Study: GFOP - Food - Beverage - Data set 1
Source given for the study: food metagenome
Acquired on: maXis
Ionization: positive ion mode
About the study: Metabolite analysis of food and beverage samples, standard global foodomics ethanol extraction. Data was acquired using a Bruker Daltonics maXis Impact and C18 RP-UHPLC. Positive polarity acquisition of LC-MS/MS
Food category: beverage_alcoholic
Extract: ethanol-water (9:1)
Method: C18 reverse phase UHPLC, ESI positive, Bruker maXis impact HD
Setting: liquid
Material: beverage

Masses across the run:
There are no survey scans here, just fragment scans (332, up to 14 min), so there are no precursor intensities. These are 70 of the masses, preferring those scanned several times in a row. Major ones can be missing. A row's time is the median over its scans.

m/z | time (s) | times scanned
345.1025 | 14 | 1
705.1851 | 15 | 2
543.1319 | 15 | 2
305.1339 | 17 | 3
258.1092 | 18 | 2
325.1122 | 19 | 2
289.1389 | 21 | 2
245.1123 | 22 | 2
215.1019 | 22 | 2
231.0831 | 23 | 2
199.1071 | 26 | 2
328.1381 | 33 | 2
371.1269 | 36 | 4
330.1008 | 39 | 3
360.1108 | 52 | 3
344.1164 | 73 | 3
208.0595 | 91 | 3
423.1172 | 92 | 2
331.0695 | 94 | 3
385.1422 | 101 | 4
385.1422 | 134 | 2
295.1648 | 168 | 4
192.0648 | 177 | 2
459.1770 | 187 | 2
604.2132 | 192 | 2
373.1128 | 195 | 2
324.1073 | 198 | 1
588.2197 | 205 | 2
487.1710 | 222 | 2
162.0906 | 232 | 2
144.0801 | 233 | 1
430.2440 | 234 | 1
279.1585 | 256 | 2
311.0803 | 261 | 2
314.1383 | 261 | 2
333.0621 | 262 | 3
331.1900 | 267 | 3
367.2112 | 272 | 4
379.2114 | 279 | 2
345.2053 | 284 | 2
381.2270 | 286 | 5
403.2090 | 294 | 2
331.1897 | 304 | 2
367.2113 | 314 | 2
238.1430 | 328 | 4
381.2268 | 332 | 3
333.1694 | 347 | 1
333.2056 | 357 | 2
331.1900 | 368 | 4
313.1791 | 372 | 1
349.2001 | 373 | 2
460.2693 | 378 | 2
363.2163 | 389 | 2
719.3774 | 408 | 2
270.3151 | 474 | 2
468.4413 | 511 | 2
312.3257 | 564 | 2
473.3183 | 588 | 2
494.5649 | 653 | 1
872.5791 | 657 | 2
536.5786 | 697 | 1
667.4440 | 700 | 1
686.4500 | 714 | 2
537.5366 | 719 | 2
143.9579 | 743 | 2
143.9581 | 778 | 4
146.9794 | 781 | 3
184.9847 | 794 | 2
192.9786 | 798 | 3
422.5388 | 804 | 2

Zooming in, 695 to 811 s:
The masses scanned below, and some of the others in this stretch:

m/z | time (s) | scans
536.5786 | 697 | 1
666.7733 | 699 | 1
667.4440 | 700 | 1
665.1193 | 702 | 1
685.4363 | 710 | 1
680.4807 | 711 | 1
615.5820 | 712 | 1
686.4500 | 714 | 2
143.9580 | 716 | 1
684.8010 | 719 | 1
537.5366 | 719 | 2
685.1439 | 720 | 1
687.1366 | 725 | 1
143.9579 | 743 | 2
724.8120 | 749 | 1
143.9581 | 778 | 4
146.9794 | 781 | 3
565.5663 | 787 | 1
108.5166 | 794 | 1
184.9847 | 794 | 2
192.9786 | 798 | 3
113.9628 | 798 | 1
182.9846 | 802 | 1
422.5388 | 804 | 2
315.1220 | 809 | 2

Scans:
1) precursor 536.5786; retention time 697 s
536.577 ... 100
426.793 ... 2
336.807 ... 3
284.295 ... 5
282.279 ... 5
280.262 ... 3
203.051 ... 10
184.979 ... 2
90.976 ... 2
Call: Tentative composition C36H74NO+. A better scan would help confirm this.

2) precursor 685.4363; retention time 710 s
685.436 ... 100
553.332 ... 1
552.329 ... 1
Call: Composition C42H63NaO4P+; not identified further. Another ion of the same compound would help confirm this.

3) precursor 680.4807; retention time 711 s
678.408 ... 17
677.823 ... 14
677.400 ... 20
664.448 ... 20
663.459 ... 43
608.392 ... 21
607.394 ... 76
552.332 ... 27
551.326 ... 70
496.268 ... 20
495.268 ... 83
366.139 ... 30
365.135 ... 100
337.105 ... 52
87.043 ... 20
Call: Tentative composition C42H67NO4P+. A better scan would help confirm this.

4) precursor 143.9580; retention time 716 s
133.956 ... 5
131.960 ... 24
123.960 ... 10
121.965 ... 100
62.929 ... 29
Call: Reads as inorganic or metal-containing ion.

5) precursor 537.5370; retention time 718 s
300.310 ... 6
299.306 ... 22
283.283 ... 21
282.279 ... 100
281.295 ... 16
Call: Tentatively N-[2-(hexadecanoylamino)ethyl]hexadecanamide, CCCCCCCCCCCCCCCC(=O)NCCNC(=O)CCCCCCCCCCCCCCC or a related isomer (C34H68N2O2, [M+H]+). Likely class: Fatty Acyls.
Peak formulas, by exact mass:
  299.306 = C18H39N2O+
  282.279 = C18H36NO+
  281.295 = C18H37N2+

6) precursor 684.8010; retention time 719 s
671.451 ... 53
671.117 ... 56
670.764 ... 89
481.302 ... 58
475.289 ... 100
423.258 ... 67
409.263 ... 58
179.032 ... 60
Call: Reads as inorganic or metal-containing ion. A better scan would help confirm this.

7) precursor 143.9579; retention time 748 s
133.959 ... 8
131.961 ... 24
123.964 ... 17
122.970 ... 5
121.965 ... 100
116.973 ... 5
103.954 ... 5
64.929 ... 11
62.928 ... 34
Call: Reads as inorganic or metal-containing ion.

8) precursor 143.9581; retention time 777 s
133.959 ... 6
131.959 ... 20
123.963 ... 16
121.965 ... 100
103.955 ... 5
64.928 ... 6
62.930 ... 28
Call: Reads as inorganic or metal-containing ion.

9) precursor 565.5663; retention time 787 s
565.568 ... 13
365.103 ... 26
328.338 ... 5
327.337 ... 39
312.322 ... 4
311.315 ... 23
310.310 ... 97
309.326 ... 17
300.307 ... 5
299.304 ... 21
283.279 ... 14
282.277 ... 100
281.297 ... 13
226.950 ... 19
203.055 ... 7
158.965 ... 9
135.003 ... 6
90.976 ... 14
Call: Tentatively N-[2-(hexadecanoylamino)ethyl]octadecanamide, CCCCCCCCCCCCCCCCCC(=O)NCCNC(=O)CCCCCCCCCCCCCCC or a related isomer (C36H72N2O2, [M+H]+).
Peak formulas, by exact mass:
  565.568 = precursor
  327.337 = C20H43N2O+
  312.322 = C20H42NO+
  310.310 = C20H40NO+
  309.326 = C20H41N2+
  299.304 = C18H39N2O+
  282.277 = C18H36NO+

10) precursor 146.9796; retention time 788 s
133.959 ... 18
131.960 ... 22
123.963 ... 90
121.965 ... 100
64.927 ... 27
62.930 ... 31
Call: Reads as inorganic or metal-containing ion.

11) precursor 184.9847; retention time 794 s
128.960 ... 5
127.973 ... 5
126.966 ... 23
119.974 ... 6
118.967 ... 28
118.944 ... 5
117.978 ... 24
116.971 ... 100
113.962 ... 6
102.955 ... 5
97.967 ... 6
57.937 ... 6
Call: Reads as inorganic or metal-containing ion.

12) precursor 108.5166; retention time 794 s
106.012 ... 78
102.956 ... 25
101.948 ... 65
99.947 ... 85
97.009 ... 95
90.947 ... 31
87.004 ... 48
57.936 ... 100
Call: Reads as inorganic or metal-containing ion. A better scan would help confirm this.

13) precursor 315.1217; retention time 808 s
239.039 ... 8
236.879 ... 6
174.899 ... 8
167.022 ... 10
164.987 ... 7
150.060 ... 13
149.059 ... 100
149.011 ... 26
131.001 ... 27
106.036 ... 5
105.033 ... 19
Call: [M+H]+ of C18H18O5: Diethylene glycol dibenzoate, O=C(OCCOCCOC(=O)c1ccccc1)c1ccccc1, or an isomer much like it.
Chance of each structure for C18H18O5 [M+H]+:
  Diethylene glycol dibenzoate, O=C(OCCOCCOC(=O)c1ccccc1)c1ccccc1 41%
  none of these 59%
Peak formulas, by exact mass:
  149.059 = C9H9O2+
  105.033 = C7H5O+

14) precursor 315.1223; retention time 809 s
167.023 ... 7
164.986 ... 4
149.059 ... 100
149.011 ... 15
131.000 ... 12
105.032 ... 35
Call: [M+H]+ of C18H18O5: Diethylene glycol dibenzoate, O=C(OCCOCCOC(=O)c1ccccc1)c1ccccc1, or an isomer much like it.
Chance of each structure for C18H18O5 [M+H]+:
  Diethylene glycol dibenzoate, O=C(OCCOCCOC(=O)c1ccccc1)c1ccccc1 41%
  none of these 59%
Peak formulas, by exact mass:
  149.059 = C9H9O2+
  105.032 = C7H5O+

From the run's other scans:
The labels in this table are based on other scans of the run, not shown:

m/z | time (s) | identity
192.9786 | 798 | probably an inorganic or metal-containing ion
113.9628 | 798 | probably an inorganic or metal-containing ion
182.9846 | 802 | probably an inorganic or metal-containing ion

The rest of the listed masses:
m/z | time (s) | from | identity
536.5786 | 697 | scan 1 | tentatively C36H74NO+
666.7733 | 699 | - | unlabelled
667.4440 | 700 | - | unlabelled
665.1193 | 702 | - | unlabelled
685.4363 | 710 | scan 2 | probably C42H63NaO4P+
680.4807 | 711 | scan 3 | tentatively C42H67NO4P+
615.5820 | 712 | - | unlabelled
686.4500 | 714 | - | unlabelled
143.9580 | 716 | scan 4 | probably an inorganic or metal-containing ion
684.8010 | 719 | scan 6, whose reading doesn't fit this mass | unlabelled
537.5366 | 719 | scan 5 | tentatively N-[2-(hexadecanoylamino)ethyl]hexadecanamide or an isomer, C34H68N2O2 [M+H]+, usually a lab contaminant
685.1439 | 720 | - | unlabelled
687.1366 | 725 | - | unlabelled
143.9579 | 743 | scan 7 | probably an inorganic or metal-containing ion
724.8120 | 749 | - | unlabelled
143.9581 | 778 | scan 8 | probably an inorganic or metal-containing ion
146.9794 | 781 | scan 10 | probably an inorganic or metal-containing ion
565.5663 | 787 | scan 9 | tentatively N-[2-(hexadecanoylamino)ethyl]octadecanamide or an isomer, C36H72N2O2 [M+H]+, usually a lab contaminant
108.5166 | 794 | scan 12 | probably an inorganic or metal-containing ion
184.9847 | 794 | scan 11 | probably an inorganic or metal-containing ion
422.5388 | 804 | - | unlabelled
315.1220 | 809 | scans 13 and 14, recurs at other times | Diethylene glycol dibenzoate or an isomer, C18H18O5 [M+H]+, usually a lab contaminant (perhaps background, or a peak's tail)